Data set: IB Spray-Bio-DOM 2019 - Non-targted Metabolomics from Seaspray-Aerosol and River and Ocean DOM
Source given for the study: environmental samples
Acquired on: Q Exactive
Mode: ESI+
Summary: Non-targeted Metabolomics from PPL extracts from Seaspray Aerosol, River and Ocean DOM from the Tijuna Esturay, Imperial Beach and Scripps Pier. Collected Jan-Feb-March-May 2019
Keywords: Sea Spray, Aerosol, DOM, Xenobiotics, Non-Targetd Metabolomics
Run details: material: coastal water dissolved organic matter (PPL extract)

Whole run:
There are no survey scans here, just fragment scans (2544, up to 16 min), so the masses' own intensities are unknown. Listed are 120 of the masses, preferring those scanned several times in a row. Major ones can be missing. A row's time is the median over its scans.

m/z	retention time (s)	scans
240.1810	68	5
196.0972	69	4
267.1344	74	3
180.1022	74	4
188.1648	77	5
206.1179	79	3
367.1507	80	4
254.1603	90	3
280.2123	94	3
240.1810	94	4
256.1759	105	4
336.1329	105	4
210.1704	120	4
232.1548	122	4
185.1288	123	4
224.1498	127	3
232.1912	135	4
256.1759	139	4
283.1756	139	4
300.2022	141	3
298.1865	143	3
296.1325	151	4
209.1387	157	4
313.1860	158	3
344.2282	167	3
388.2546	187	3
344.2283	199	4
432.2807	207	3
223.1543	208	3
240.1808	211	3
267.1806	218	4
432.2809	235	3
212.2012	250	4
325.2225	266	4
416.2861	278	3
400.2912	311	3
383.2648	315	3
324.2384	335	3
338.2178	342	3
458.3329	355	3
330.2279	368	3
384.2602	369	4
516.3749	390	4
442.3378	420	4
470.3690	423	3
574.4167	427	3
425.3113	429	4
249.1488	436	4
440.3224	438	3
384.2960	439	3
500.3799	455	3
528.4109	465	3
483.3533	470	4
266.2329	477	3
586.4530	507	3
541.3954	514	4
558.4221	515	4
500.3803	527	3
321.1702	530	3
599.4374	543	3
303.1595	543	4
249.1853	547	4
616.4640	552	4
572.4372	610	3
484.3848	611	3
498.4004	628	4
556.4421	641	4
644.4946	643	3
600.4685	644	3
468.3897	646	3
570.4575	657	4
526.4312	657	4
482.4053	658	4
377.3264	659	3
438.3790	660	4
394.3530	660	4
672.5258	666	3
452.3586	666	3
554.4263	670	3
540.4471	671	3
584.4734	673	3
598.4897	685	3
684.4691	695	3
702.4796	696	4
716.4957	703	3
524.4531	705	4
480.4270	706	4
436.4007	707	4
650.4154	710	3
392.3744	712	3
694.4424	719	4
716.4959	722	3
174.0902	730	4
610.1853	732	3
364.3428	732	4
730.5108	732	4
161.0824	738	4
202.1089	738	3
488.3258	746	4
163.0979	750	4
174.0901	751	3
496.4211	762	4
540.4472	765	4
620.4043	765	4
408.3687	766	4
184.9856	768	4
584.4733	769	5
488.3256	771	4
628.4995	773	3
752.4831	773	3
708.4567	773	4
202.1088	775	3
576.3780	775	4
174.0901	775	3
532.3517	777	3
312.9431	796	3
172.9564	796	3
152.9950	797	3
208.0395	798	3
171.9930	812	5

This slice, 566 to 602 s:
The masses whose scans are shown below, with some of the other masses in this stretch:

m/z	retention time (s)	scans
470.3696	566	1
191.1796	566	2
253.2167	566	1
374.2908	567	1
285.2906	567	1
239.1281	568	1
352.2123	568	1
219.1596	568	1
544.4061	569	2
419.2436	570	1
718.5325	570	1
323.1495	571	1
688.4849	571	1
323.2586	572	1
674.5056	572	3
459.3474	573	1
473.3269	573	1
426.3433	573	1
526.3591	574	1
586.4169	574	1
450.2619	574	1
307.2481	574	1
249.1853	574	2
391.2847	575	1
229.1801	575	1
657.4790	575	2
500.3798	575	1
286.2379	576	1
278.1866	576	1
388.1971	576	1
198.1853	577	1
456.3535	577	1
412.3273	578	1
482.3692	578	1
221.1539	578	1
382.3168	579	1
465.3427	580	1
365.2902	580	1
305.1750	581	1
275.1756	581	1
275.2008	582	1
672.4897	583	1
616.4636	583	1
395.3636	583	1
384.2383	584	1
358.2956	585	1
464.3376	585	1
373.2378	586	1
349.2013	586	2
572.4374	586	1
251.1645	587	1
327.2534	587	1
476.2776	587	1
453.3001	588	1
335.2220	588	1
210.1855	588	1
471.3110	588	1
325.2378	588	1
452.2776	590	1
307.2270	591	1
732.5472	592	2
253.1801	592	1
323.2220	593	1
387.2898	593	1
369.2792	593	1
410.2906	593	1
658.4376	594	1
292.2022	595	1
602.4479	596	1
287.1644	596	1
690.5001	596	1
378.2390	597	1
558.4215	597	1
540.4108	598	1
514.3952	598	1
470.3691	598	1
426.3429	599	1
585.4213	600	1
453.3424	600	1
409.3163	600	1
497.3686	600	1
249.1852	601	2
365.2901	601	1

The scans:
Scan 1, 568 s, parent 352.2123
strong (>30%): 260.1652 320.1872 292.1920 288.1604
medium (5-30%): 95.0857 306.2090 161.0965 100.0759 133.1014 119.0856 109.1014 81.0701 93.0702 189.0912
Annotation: Ion C19H30NO5+, likely [M+H]+ of C19H29NO5; structure open. (p = 0.83).
Fragment ions:
292.1920 = C17H26NO3+ (loss of C2H4O2)
288.1604 = C17H22NO3+
260.1652 = C16H22NO2+ (loss of C3H8O3)
189.0912 = C12H13O2+
161.0965 = C11H13O+
119.0856 = C9H11+
109.1014 = C8H13+
100.0759 = C5H10NO+
95.0857 = C7H11+
93.0702 = C7H9+
81.0701 = C6H9+

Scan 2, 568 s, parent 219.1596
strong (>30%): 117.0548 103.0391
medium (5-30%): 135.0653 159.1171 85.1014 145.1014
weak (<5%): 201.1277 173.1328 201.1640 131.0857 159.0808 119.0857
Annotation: Ion C11H23O4+, likely [M+H]+ of C11H22O4; structure open. (p = 0.99).
Fragment ions:
135.0653 = C5H11O4+ (loss of C6H12)
131.0857 = C10H11+
117.0548 = C5H9O3+
103.0391 = C4H7O3+
85.1014 = C6H13+

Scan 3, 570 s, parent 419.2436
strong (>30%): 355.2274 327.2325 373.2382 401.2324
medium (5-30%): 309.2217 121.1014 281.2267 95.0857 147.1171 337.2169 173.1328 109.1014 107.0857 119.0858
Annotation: Composition C24H35O6+; not identified further. (p = 1.00).
Fragment ions:
401.2324 = C24H33O5+ (loss of H2O)
373.2382 = C23H33O4+ (loss of CH2O2)
355.2274 = C23H31O3+ (loss of CH2O2 + H2O)
337.2169 = C23H29O2+
327.2325 = C22H31O2+ (loss of C2H4O4)
309.2217 = C22H29O+
281.2267 = C21H29+
173.1328 = C13H17+
147.1171 = C11H15+
121.1014 = C9H13+
119.0858 = C9H11+
109.1014 = C8H13+
107.0857 = C8H11+
95.0857 = C7H11+

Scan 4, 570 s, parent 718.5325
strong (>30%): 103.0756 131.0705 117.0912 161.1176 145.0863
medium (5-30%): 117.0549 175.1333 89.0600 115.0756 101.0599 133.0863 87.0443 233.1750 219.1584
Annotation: Ion C35H76NO13+, likely [M+NH4]+ of C35H72O13; structure open. (p = 0.86).
Fragment ions:
233.1750 = C12H25O4+
175.1333 = C9H19O3+
161.1176 = C8H17O3+
145.0863 = C7H13O3+
131.0705 = C6H11O3+
117.0912 = C6H13O2+
117.0549 = C5H9O3+
115.0756 = C6H11O2+
103.0756 = C5H11O2+
101.0599 = C5H9O2+
89.0600 = C4H9O2+
87.0443 = C4H7O2+
Possible structures for C35H72O13 [M+NH4]+ (probability):
CC(O)COC(C)COC(C)COC(C)COC(C)COC(C)COC(C)COC(C)COC(C)COC(C)COC(C)COCCO (in silico) (13%)
CC(CO)OCC(C)OCC(C)OCC(C)OCC(C)OCC(C)OCC(C)OCC(C)OCC(C)OCC(C)OCC(C)OCCO (in silico) (5%)
not listed (82%)

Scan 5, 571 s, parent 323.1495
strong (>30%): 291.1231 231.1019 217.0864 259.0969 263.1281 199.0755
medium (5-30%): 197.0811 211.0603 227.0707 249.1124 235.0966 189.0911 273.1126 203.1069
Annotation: Tentatively COC(=O)CCC(C)=CCC1=C(C)C(=O)C(OC)=C(OC)C1=O or a related isomer (C17H22O6, [M+H]+). (p = 0.51).
Fragment ions:
291.1231 = C16H19O5+ (loss of CH4O)
273.1126 = C16H17O4+
263.1281 = C15H19O4+ (loss of C2H4O2)
259.0969 = C15H15O4+
249.1124 = C14H17O4+ (loss of C3H6O2)
235.0966 = C13H15O4+ (loss of C4H8O2)
231.1019 = C14H15O3+ (loss of C3H8O3)
227.0707 = C14H11O3+
217.0864 = C13H13O3+
211.0603 = C10H11O5+
203.1069 = C13H15O2+
197.0811 = C10H13O4+
189.0911 = C12H13O2+
Possible structures for C17H22O6 [M+H]+ (probability):
COC(=O)CCC(C)=CCC1=C(C)C(=O)C(OC)=C(OC)C1=O (35%)
COC(=O)C1CCC(C2=C(C)C(=O)C(OC)=C(OC)C2=O)CC1 (3%)
not listed (62%)

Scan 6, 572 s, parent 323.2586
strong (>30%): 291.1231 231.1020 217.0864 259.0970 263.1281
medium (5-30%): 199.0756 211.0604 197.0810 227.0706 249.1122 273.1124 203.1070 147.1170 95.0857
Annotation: Tentative composition C20H35O3+. Some main peaks are unassigned, so the spectrum may be mixed.

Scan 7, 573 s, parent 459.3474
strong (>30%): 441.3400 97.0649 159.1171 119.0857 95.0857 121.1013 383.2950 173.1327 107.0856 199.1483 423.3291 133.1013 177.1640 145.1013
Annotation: Composition C29H47O4+; not identified further. (p = 1.00).
Fragment ions:
383.2950 = C26H39O2+ (loss of C3H8O2)
199.1483 = C15H19+
177.1640 = C13H21+
173.1327 = C13H17+
159.1171 = C12H15+
145.1013 = C11H13+
121.1013 = C9H13+
119.0857 = C9H11+
107.0856 = C8H11+
97.0649 = C6H9O+
95.0857 = C7H11+

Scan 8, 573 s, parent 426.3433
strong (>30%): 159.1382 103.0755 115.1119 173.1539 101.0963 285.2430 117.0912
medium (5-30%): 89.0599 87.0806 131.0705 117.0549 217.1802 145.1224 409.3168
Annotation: Ion C21H48NO7+, likely [M+NH4]+ of C21H44O7; structure open. (p = 0.79). Likely class: Organooxygen compounds.
Fragment ions:
409.3168 = C21H45O7+ (loss of NH3)
217.1802 = C12H25O3+
173.1539 = C10H21O2+
159.1382 = C9H19O2+
145.1224 = C8H17O2+
131.0705 = C6H11O3+
117.0912 = C6H13O2+
117.0549 = C5H9O3+
115.1119 = C7H15O+
103.0755 = C5H11O2+
101.0963 = C6H13O+
89.0599 = C4H9O2+
87.0806 = C5H11O+

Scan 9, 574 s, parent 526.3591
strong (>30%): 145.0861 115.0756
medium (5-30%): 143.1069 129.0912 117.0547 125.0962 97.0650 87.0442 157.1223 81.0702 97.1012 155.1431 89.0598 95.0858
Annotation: Ion C25H52NO10+, likely [M+NH4]+ of C25H48O10; structure open. A better scan would help confirm this. (p = 0.72).
Fragment ions:
157.1223 = C9H17O2+
155.1431 = C10H19O+
145.0861 = C7H13O3+
143.1069 = C8H15O2+
129.0912 = C7H13O2+
125.0962 = C8H13O+
117.0547 = C5H9O3+
115.0756 = C6H11O2+
97.1012 = C7H13+
97.0650 = C6H9O+
95.0858 = C7H11+
89.0598 = C4H9O2+
87.0442 = C4H7O2+
81.0702 = C6H9+

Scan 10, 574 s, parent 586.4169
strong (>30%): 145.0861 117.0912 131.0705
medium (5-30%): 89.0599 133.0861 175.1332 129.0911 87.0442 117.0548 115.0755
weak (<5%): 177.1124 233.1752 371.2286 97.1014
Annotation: Ion C28H60NO11+, likely [M+NH4]+ of C28H56O11; structure open. (p = 0.85).
Fragment ions:
233.1752 = C12H25O4+
177.1124 = C8H17O4+
175.1332 = C9H19O3+
145.0861 = C7H13O3+
131.0705 = C6H11O3+
129.0911 = C7H13O2+
117.0912 = C6H13O2+
117.0548 = C5H9O3+
115.0755 = C6H11O2+
89.0599 = C4H9O2+
87.0442 = C4H7O2+

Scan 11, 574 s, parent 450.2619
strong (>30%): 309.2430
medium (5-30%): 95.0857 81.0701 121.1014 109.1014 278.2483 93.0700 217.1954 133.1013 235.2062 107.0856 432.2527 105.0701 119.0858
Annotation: lysophosphatidylethanolamine; LPE 16:2; C21H40NO7P; [M+H]+. The chain is known only by its carbons and double bonds.
Fragment ions:
432.2527 = C21H39NO6P+ (loss of H2O)
309.2430 = C19H33O3+
278.2483 = C18H32NO+
235.2062 = C16H27O+
217.1954 = C16H25+
121.1014 = C9H13+
119.0858 = C9H11+
109.1014 = C8H13+
107.0856 = C8H11+
105.0701 = C8H9+
95.0857 = C7H11+
93.0700 = C7H9+
81.0701 = C6H9+

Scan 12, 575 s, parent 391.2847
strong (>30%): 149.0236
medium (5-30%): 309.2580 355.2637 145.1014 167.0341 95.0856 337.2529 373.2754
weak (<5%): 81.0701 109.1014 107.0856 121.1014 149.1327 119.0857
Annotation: Composition C24H39O4+; not identified further. (p = 1.00). Likely class: Steroids and steroid derivatives.
Fragment ions:
373.2754 = C24H37O3+ (loss of H2O)
355.2637 = C24H35O2+ (loss of 2 H2O)
337.2529 = C24H33O+ (loss of 3 H2O)
309.2580 = C23H33+
167.0341 = C8H7O4+
149.1327 = C11H17+
149.0236 = C8H5O3+
145.1014 = C11H13+
121.1014 = C9H13+
109.1014 = C8H13+
107.0856 = C8H11+
95.0856 = C7H11+
81.0701 = C6H9+

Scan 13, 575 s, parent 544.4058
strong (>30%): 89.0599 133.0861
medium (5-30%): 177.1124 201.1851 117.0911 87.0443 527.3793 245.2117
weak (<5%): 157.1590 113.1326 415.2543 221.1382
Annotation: [M+NH4]+ of C26H54O10; best candidate, uncertain: CCCCCCCCOCCOCCOCCOCCOCCOCCOCCOCCOCCO. (p = 0.66). Likely class: Organooxygen compounds.
Fragment ions:
527.3793 = C26H55O10+ (loss of NH3)
245.2117 = C14H29O3+
201.1851 = C12H25O2+
177.1124 = C8H17O4+
157.1590 = C10H21O+
117.0911 = C6H13O2+
89.0599 = C4H9O2+
87.0443 = C4H7O2+
Possible structures for C26H54O10 [M+NH4]+ (probability):
CCCCCCCCOCCOCCOCCOCCOCCOCCOCCOCCOCCO (66%)
CCCCC(CC)COCCOCCOCCOCCOCCOCCOCCOCCOCCO (4%)
not listed (30%)

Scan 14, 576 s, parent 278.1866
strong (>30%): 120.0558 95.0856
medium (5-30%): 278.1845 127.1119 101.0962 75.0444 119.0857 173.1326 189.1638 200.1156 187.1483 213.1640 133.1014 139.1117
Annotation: Ion C15H24N3O2+, likely [M+H]+ of C15H23N3O2; structure open. (p = 0.92).
Fragment ions:
278.1845 = precursor
189.1638 = C14H21+ (loss of CH3N3O2)
187.1483 = C14H19+ (loss of CH5N3O2)
173.1326 = C13H17+
139.1117 = C9H15O+
127.1119 = C8H15O+
120.0558 = C6H6N3+
119.0857 = C9H11+
101.0962 = C6H13O+
95.0856 = C7H11+
75.0444 = C3H7O2+

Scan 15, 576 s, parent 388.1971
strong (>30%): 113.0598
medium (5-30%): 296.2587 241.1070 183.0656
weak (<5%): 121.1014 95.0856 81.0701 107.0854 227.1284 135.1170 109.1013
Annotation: Tentative composition C18H30NO8+. (p = 0.86).
Fragment ions:
241.1070 = C12H17O5+
183.0656 = C9H11O4+
113.0598 = C6H9O2+

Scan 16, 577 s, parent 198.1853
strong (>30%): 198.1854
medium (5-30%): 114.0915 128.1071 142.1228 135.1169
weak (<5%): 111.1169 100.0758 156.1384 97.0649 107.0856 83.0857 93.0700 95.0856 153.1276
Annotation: A weak lead: FA 10:1 amide of dimethylamine, C12H23NO, [M+H]+. (p = 0.55).
Fragment ions:
198.1854 = precursor
156.1384 = C9H18NO+ (loss of C3H6)
153.1276 = C10H17O+ (loss of C2H7N)
142.1228 = C8H16NO+ (loss of C4H8)
135.1169 = C10H15+
128.1071 = C7H14NO+ (loss of C5H10)
114.0915 = C6H12NO+ (loss of C6H12)
111.1169 = C8H15+ (loss of C4H9NO)
107.0856 = C8H11+
100.0758 = C5H10NO+ (loss of C7H14)
97.0649 = C6H9O+
95.0856 = C7H11+
93.0700 = C7H9+
83.0857 = C6H11+

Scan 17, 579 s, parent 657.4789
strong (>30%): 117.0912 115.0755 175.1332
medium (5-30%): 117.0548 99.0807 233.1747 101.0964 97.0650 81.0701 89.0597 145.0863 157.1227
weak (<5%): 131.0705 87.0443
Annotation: Likely PPG (11), CC(O)COC(C)COC(C)COC(C)COC(C)COC(C)COC(C)COC(C)COC(C)COC(C)COC(C)CO (C33H68O12, [M+H]+). (p = 0.85). Likely class: Organooxygen compounds.
Fragment ions:
233.1747 = C12H25O4+
175.1332 = C9H19O3+
157.1227 = C9H17O2+
145.0863 = C7H13O3+
131.0705 = C6H11O3+
117.0912 = C6H13O2+
117.0548 = C5H9O3+
115.0755 = C6H11O2+
101.0964 = C6H13O+
99.0807 = C6H11O+
97.0650 = C6H9O+
89.0597 = C4H9O2+ (*COC(C)CO)
87.0443 = C4H7O2+
81.0701 = C6H9+
Possible structures for C33H68O12 [M+H]+ (probability):
PPG (11), CC(O)COC(C)COC(C)COC(C)COC(C)COC(C)COC(C)COC(C)COC(C)COC(C)COC(C)CO (85%)
not listed (15%)

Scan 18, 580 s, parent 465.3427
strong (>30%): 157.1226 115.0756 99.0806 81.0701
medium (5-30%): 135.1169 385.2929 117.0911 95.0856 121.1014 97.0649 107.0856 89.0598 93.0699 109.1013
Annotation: Tentative composition C24H49O8+. (p = 0.51).
Fragment ions:
157.1226 = C9H17O2+
135.1169 = C10H15+
121.1014 = C9H13+
117.0911 = C6H13O2+
115.0756 = C6H11O2+
109.1013 = C8H13+
107.0856 = C8H11+
99.0806 = C6H11O+
97.0649 = C6H9O+
95.0856 = C7H11+
93.0699 = C7H9+
89.0598 = C4H9O2+
81.0701 = C6H9+

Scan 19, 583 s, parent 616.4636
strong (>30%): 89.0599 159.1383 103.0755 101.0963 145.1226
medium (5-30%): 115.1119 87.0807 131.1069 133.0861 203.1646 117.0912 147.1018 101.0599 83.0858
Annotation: Ion C30H66NO11+, likely [M+NH4]+ of C30H62O11; structure open. (p = 0.96). Likely class: Organooxygen compounds.
Fragment ions:
203.1646 = C11H23O3+
159.1383 = C9H19O2+
147.1018 = C7H15O3+
145.1226 = C8H17O2+
131.1069 = C7H15O2+
117.0912 = C6H13O2+
115.1119 = C7H15O+
103.0755 = C5H11O2+
101.0963 = C6H13O+
101.0599 = C5H9O2+
89.0599 = C4H9O2+
87.0807 = C5H11O+
83.0858 = C6H11+

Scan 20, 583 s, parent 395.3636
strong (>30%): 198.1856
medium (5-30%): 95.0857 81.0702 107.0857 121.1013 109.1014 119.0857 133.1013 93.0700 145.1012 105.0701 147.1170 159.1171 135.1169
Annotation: Tentative composition C24H47N2O2+. Another ion of the same compound would help confirm this. (p = 0.78).
Fragment ions:
198.1856 = C12H24NO+
159.1171 = C12H15+
147.1170 = C11H15+
145.1012 = C11H13+
135.1169 = C10H15+
121.1013 = C9H13+
119.0857 = C9H11+
109.1014 = C8H13+
107.0857 = C8H11+
105.0701 = C8H9+
95.0857 = C7H11+
93.0700 = C7H9+
81.0702 = C6H9+

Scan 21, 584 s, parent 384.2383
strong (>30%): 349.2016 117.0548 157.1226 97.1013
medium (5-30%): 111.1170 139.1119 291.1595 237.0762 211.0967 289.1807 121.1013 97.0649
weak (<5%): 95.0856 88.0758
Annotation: Ion C20H34NO6+, likely [M+NH4]+ of C20H30O6; structure open. (p = 0.99).
Fragment ions:
349.2016 = C20H29O5+ (loss of H2O + NH3)
291.1595 = C17H23O4+
289.1807 = C18H25O3+
211.0967 = C11H15O4+
157.1226 = C9H17O2+
139.1119 = C9H15O+
121.1013 = C9H13+
117.0548 = C5H9O3+
111.1170 = C8H15+
97.1013 = C7H13+
97.0649 = C6H9O+
95.0856 = C7H11+

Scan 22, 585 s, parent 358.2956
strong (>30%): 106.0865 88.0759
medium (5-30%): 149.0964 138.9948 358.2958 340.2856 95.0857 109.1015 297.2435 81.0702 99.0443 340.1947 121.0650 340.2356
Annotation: Composition C20H40NO4+; not identified further. (p = 1.00). Likely class: Fatty Acyls.
Fragment ions:
358.2958 = precursor
340.2856 = C20H38NO3+ (loss of H2O)
297.2435 = C18H33O3+ (loss of C2H7NO)
149.0964 = C10H13O+
121.0650 = C8H9O+
109.1015 = C8H13+
106.0865 = C4H12NO2+
99.0443 = C5H7O2+
95.0857 = C7H11+
88.0759 = C4H10NO+
81.0702 = C6H9+

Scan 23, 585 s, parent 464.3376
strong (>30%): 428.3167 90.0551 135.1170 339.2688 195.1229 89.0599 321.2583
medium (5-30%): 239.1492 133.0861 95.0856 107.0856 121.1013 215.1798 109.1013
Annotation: [M+H]+ of C27H45NO5. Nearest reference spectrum Ala-DCA, CC(NC(=O)CCC(C)C1CCC2C3CCC4CC(O)CCC4(C)C3CC(O)C12C)C(=O)O; the fit is partial, so an isomer is as likely. The isomer Ala-HDCA (CC(NC(=O)CCC(C)C1CCC2C3CC(O)C4CC(O)CCC4(C)C3CCC12C)C(=O)O) fits about as well.
Fragment ions:
428.3167 = C27H42NO3+ (loss of 2 H2O)
339.2688 = C24H35O+
321.2583 = C24H33+
215.1798 = C16H23+
135.1170 = C10H15+
121.1013 = C9H13+
109.1013 = C8H13+
107.0856 = C8H11+
95.0856 = C7H11+
90.0551 = C3H8NO2+

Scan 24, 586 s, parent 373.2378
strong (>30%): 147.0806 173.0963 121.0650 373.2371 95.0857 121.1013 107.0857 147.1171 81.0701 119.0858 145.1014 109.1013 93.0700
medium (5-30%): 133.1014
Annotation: Composition C23H33O4+; not identified further. (p = 1.00). Likely class: Steroids and steroid derivatives.
Fragment ions:
373.2371 = precursor
173.0963 = C12H13O+
147.1171 = C11H15+
147.0806 = C10H11O+
145.1014 = C11H13+
121.1013 = C9H13+
121.0650 = C8H9O+
119.0858 = C9H11+
109.1013 = C8H13+
107.0857 = C8H11+
95.0857 = C7H11+
93.0700 = C7H9+
81.0701 = C6H9+

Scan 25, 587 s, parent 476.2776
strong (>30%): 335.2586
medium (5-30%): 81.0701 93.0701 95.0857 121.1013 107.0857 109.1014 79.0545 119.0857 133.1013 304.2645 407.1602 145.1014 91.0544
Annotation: LPE 18:3, C23H42NO7P, [M+H]+; lysophosphatidylethanolamine by its class-specific fragments.
Fragment ions:
335.2586 = C21H35O3+
304.2645 = C20H34NO+
145.1014 = C11H13+
121.1013 = C9H13+
119.0857 = C9H11+
109.1014 = C8H13+
107.0857 = C8H11+
95.0857 = C7H11+
93.0701 = C7H9+
91.0544 = C7H7+
81.0701 = C6H9+
79.0545 = C6H7+

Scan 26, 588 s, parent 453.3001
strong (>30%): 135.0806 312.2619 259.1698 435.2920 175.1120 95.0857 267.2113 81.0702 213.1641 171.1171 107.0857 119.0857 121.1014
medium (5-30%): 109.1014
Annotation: Composition C29H41O4+; not identified further. (p = 0.99).
Fragment ions:
267.2113 = C20H27+
259.1698 = C17H23O2+
213.1641 = C16H21+
175.1120 = C12H15O+
171.1171 = C13H15+
135.0806 = C9H11O+
121.1014 = C9H13+
119.0857 = C9H11+
109.1014 = C8H13+
107.0857 = C8H11+
95.0857 = C7H11+
81.0702 = C6H9+

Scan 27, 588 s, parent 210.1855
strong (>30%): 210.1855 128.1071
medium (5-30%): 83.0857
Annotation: Composition C13H24NO+; not identified further. (p = 1.00).
Fragment ions:
210.1855 = precursor
128.1071 = C7H14NO+ (loss of C6H10)
83.0857 = C6H11+

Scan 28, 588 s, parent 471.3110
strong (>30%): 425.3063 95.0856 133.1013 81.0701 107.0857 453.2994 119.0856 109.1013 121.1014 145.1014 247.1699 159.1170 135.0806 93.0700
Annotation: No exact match. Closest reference: a known compound, CC(C(=O)O)C1CCC2(C)C3C(=O)C=C4C(CCC(=O)C4(C)C)C3(C)CCC12C ([M+H]+ 401.2686), shifted by +70.0419 (+C4H6O). Formula C29H42O5, [M+H]+. The link is tentative.
Fragment ions:
453.2994 = C29H41O4+ (loss of H2O)
425.3063 = C28H41O3+ (loss of CH2O2)
247.1699 = C16H23O2+
159.1170 = C12H15+
145.1014 = C11H13+
135.0806 = C9H11O+
121.1014 = C9H13+
119.0856 = C9H11+
109.1013 = C8H13+
107.0857 = C8H11+
95.0856 = C7H11+
93.0700 = C7H9+
81.0701 = C6H9+

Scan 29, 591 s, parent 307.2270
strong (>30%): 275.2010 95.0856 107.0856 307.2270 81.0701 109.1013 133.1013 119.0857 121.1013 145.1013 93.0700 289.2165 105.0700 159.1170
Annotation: Composition C19H31O3+; not identified further. (p = 1.00).
Fragment ions:
307.2270 = precursor
289.2165 = C19H29O2+ (loss of H2O)
275.2010 = C18H27O2+ (loss of CH4O)
159.1170 = C12H15+
145.1013 = C11H13+
121.1013 = C9H13+
119.0857 = C9H11+
109.1013 = C8H13+
107.0856 = C8H11+
105.0700 = C8H9+
95.0856 = C7H11+
93.0700 = C7H9+
81.0701 = C6H9+

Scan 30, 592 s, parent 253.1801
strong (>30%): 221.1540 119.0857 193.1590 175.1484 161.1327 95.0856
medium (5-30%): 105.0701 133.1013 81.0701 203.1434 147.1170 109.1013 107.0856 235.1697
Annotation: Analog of Methyl jasmonate (CCC=CCC1C(=O)CCC1CC(=O)OC); mass difference +28.0313, +C2H4. That gives C15H24O3 ([M+H]+). Treat the relationship as a lead only.
Fragment ions:
235.1697 = C15H23O2+ (loss of H2O)
221.1540 = C14H21O2+ (loss of CH4O)
203.1434 = C14H19O+
193.1590 = C13H21O+ (loss of C2H4O2)
175.1484 = C13H19+ (loss of C2H6O3)
161.1327 = C12H17+ (loss of C3H8O3)
147.1170 = C11H15+
119.0857 = C9H11+
109.1013 = C8H13+
107.0856 = C8H11+
105.0701 = C8H9+
95.0856 = C7H11+
81.0701 = C6H9+

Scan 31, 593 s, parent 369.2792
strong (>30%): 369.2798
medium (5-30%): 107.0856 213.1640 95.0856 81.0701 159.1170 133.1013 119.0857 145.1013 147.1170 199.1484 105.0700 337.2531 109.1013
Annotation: Composition C25H37O2+; not identified further. (p = 0.99). Likely class: Steroids and steroid derivatives.
Fragment ions:
369.2798 = precursor
337.2531 = C24H33O+ (loss of CH4O)
213.1640 = C16H21+
199.1484 = C15H19+
159.1170 = C12H15+
147.1170 = C11H15+
145.1013 = C11H13+
119.0857 = C9H11+
109.1013 = C8H13+
107.0856 = C8H11+
105.0700 = C8H9+
95.0856 = C7H11+
81.0701 = C6H9+

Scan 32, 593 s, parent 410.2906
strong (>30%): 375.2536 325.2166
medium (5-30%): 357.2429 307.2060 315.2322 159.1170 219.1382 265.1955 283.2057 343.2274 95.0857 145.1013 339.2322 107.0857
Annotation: Composition C23H40NO5+; not identified further. (p = 0.99).
Fragment ions:
375.2536 = C23H35O4+ (loss of H2O + NH3)
357.2429 = C23H33O3+ (loss of 2 H2O + NH3)
343.2274 = C22H31O3+
339.2322 = C23H31O2+
325.2166 = C22H29O2+
315.2322 = C21H31O2+
307.2060 = C22H27O+
283.2057 = C20H27O+
265.1955 = C20H25+
219.1382 = C14H19O2+
159.1170 = C12H15+
145.1013 = C11H13+
107.0857 = C8H11+
95.0857 = C7H11+

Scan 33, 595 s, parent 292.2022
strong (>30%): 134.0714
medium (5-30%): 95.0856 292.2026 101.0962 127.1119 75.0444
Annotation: Tentative composition C16H26N3O2+. (p = 0.85). Likely class: Benzotriazoles.
Fragment ions:
292.2026 = precursor
134.0714 = C7H8N3+
127.1119 = C8H15O+
101.0962 = C6H13O+
95.0856 = C7H11+
75.0444 = C3H7O2+

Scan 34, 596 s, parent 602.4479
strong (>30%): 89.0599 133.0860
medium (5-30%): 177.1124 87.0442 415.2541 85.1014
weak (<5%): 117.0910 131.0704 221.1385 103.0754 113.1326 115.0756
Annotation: [M+NH4]+ of C29H60O11; best candidate, uncertain: CCCCCCCCCOCCOCCOCCOCCOCCOCCOCCOCCOCCOCCO. (p = 0.56). Likely class: Organooxygen compounds.
Fragment ions:
415.2541 = C18H39O10+
177.1124 = C8H17O4+
131.0704 = C6H11O3+
117.0910 = C6H13O2+
89.0599 = C4H9O2+
87.0442 = C4H7O2+
85.1014 = C6H13+
Possible structures for C29H60O11 [M+NH4]+ (probability):
CCCCCCCCCOCCOCCOCCOCCOCCOCCOCCOCCOCCOCCO (56%)
not listed (44%)

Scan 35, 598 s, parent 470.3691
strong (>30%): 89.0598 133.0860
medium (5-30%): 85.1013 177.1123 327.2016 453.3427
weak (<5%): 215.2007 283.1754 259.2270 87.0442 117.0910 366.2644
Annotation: [M+NH4]+ of C23H48O8; best candidate, uncertain: CCCCCCCCCOCCOCCOCCOCCOCCOCCOCCO. (p = 0.62). Likely class: Organooxygen compounds.
Fragment ions:
453.3427 = C23H49O8+ (loss of NH3)
327.2016 = C14H31O8+
283.1754 = C12H27O7+
215.2007 = C13H27O2+
177.1123 = C8H17O4+
89.0598 = C4H9O2+
85.1013 = C6H13+
Possible structures for C23H48O8 [M+NH4]+ (probability):
CCCCCCCCCOCCOCCOCCOCCOCCOCCOCCO (62%)
not listed (38%)

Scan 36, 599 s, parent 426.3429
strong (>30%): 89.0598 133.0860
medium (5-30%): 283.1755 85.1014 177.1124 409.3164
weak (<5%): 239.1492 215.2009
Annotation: [M+NH4]+ of C21H44O7; best candidate, uncertain: CCCCCCCCCOCCOCCOCCOCCOCCOCCO. (p = 0.66). Likely class: Organooxygen compounds.
Fragment ions:
409.3164 = C21H45O7+ (loss of NH3)
283.1755 = C12H27O7+
239.1492 = C10H23O6+
177.1124 = C8H17O4+
89.0598 = C4H9O2+
85.1014 = C6H13+
Possible structures for C21H44O7 [M+NH4]+ (probability):
CCCCCCCCCOCCOCCOCCOCCOCCOCCO (66%)
not listed (34%)

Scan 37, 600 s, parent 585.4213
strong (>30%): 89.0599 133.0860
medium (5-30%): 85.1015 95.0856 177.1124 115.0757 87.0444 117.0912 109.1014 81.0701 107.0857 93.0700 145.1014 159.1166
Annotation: Elutes with scan 34, and the two masses fit one molecule, C29H60O11, as [M+NH4]+ there and [M+H]+ here. So this ion is probably C29H61O11+.
Fragment ions:
177.1124 = C8H17O4+
159.1166 = C12H15+
145.1014 = C11H13+
117.0912 = C6H13O2+
115.0757 = C6H11O2+
109.1014 = C8H13+
107.0857 = C8H11+
95.0856 = C7H11+
93.0700 = C7H9+
89.0599 = C4H9O2+
87.0444 = C4H7O2+
85.1015 = C6H13+
81.0701 = C6H9+

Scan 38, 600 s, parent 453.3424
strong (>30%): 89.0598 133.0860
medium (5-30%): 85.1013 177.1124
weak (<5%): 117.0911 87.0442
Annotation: Elutes with scan 35, and the two masses fit one molecule, C23H48O8, as [M+NH4]+ there and [M+H]+ here. The ion is then C23H49O8+.
Fragment ions:
177.1124 = C8H17O4+
117.0911 = C6H13O2+
89.0598 = C4H9O2+
87.0442 = C4H7O2+
85.1013 = C6H13+

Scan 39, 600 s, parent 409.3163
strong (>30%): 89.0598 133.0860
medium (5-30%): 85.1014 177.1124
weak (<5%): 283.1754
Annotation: Comes out with scan 36, and the two masses fit one molecule, C21H44O7, as [M+NH4]+ there and [M+H]+ here. The ion is then C21H45O7+.
Fragment ions:
177.1124 = C8H17O4+
89.0598 = C4H9O2+
85.1014 = C6H13+
Possible structures for C21H44O7 [M+H]+ (probability):
CCCCCCCCCOCCOCCOCCOCCOCCOCCO (49%)
not listed (51%)

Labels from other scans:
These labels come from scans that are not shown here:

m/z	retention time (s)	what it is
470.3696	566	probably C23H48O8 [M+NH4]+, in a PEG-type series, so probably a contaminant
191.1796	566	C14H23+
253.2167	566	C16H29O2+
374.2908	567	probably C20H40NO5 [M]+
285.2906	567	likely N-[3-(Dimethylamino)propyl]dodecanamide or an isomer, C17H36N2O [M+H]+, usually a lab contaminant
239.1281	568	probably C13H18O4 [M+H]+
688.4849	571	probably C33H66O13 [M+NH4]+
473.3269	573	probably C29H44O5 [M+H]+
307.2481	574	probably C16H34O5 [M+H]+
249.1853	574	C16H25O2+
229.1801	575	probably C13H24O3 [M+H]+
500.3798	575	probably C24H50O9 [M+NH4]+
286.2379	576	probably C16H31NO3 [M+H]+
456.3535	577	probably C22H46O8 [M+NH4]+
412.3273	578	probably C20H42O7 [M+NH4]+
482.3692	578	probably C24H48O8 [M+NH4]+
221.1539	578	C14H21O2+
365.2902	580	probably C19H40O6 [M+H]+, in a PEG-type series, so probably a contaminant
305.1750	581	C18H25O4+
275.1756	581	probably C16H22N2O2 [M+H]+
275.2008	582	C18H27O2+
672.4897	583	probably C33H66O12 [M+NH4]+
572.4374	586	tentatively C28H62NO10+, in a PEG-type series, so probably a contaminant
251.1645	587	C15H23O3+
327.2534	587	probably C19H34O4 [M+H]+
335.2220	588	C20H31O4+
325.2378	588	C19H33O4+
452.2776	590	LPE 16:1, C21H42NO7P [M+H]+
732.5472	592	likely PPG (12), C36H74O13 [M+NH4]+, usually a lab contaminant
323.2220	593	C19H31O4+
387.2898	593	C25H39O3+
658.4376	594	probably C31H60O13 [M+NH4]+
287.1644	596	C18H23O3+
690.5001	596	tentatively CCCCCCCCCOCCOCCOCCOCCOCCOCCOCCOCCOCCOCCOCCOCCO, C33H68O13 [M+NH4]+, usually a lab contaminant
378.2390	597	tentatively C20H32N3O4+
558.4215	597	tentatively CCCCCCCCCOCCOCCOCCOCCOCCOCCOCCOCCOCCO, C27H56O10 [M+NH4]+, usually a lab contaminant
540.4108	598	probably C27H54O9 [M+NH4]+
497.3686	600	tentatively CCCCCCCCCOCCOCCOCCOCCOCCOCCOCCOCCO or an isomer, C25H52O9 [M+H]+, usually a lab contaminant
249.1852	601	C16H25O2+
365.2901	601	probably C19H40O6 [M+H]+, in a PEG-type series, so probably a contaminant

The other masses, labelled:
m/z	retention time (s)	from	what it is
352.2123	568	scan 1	probably C19H29NO5 [M+H]+
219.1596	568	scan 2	probably C11H22O4 [M+H]+
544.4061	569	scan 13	tentatively CCCCCCCCOCCOCCOCCOCCOCCOCCOCCOCCOCCO, C26H54O10 [M+NH4]+, usually a lab contaminant
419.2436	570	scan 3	C24H35O6+
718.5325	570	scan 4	probably C35H72O13 [M+NH4]+
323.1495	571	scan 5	tentatively COC(=O)CCC(C)=CCC1=C(C)C(=O)C(OC)=C(OC)C1=O or an isomer, C17H22O6 [M+H]+
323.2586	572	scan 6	tentatively C20H35O3+ (the spectrum may be mixed)
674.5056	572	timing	probably [M+NH4]+ of the molecule that gives 657.4790 (likely PPG (11)), usually a lab contaminant
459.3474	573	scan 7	C29H47O4+
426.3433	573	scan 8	probably C21H44O7 [M+NH4]+, in a PEG-type series, so probably a contaminant
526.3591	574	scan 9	probably C25H48O10 [M+NH4]+
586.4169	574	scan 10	probably C28H56O11 [M+NH4]+
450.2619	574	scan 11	LPE 16:2, C21H40NO7P [M+H]+
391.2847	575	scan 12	C24H39O4+
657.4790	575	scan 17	likely PPG (11), C33H68O12 [M+H]+, usually a lab contaminant
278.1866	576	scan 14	probably C15H23N3O2 [M+H]+
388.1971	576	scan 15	tentatively C18H30NO8+
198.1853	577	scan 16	tentatively FA 10:1 amide of dimethylamine, C12H23NO [M+H]+, usually a lab contaminant
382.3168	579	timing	probably [M+NH4]+ of the molecule that gives 365.2902 (C19H40O6), in a PEG-type series, so probably a contaminant
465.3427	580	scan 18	tentatively C24H49O8+
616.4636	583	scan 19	probably C30H62O11 [M+NH4]+, in a PEG-type series, so probably a contaminant
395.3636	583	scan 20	tentatively C24H47N2O2+
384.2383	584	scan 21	probably C20H30O6 [M+NH4]+
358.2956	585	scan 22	C20H40NO4+
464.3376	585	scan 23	tentatively Ala-DCA or an isomer, C27H45NO5 [M+H]+
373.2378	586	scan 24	C23H33O4+
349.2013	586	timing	probably [M+H-H2O]+ of the molecule that gives 384.2383 (C20H30O6)
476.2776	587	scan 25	LPE 18:3, C23H42NO7P [M+H]+
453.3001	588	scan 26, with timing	probably [M+H-H2O]+ of the molecule that gives 471.3110 (C29H42O5)
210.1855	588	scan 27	C13H24NO+
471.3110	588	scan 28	probably C29H42O5 [M+H]+
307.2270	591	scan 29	C19H31O3+
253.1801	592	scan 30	probably C15H24O3 [M+H]+
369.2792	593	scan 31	C25H37O2+
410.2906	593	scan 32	C23H40NO5+
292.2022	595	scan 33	tentatively C16H26N3O2+
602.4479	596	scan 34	tentatively CCCCCCCCCOCCOCCOCCOCCOCCOCCOCCOCCOCCOCCO, C29H60O11 [M+NH4]+, usually a lab contaminant
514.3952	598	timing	probably [M+NH4]+ of the molecule that gives 497.3686 (tentatively CCCCCCCCCOCCOCCOCCOCCOCCOCCOCCOCCO or an isomer), usually a lab contaminant
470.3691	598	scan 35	tentatively CCCCCCCCCOCCOCCOCCOCCOCCOCCOCCO, C23H48O8 [M+NH4]+, usually a lab contaminant
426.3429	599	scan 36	tentatively CCCCCCCCCOCCOCCOCCOCCOCCOCCO, C21H44O7 [M+NH4]+, usually a lab contaminant
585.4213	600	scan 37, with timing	probably [M+H]+ of the molecule that gives 602.4479 (tentatively CCCCCCCCCOCCOCCOCCOCCOCCOCCOCCOCCOCCOCCO), usually a lab contaminant
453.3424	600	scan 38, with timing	probably [M+H]+ of the molecule that gives 470.3691 (tentatively CCCCCCCCCOCCOCCOCCOCCOCCOCCOCCO), usually a lab contaminant
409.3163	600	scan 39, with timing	probably [M+H]+ of the molecule that gives 426.3429 (tentatively CCCCCCCCCOCCOCCOCCOCCOCCOCCO), usually a lab contaminant

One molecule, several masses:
- At 575 s, 2 masses probably come from one molecule, likely PPG (11) (C33H68O12), usually a lab contaminant: 657.4790 [M+H]+ and 674.5056 [M+NH4]+.
- At 580 s, 2 masses probably come from one molecule, C19H40O6, in a PEG-type series, so probably a contaminant: 365.2902 [M+H]+ and 382.3168 [M+NH4]+.
- At 584 s, 2 masses probably come from one molecule, C20H30O6: 384.2383 [M+NH4]+ and 349.2013 [M+H-H2O]+.
- At 588 s, 2 masses probably come from one molecule, C29H42O5: 471.3110 [M+H]+ and 453.3001 [M+H-H2O]+.
- At 596 s, 2 masses probably come from one molecule, tentatively CCCCCCCCCOCCOCCOCCOCCOCCOCCOCCOCCOCCOCCO (C29H60O11), usually a lab contaminant: 602.4479 [M+NH4]+ and 585.4213 [M+H]+.
- At 598 s, 2 masses probably come from one molecule, tentatively CCCCCCCCCOCCOCCOCCOCCOCCOCCOCCO (C23H48O8), usually a lab contaminant: 470.3691 [M+NH4]+ and 453.3424 [M+H]+.
- At 599 s, 2 masses probably come from one molecule, tentatively CCCCCCCCCOCCOCCOCCOCCOCCOCCO (C21H44O7), usually a lab contaminant: 426.3429 [M+NH4]+ and 409.3163 [M+H]+.
- At 600 s, 2 masses probably come from one molecule, tentatively CCCCCCCCCOCCOCCOCCOCCOCCOCCOCCOCCO or an isomer (C25H52O9), usually a lab contaminant: 497.3686 [M+H]+ and 514.3952 [M+NH4]+.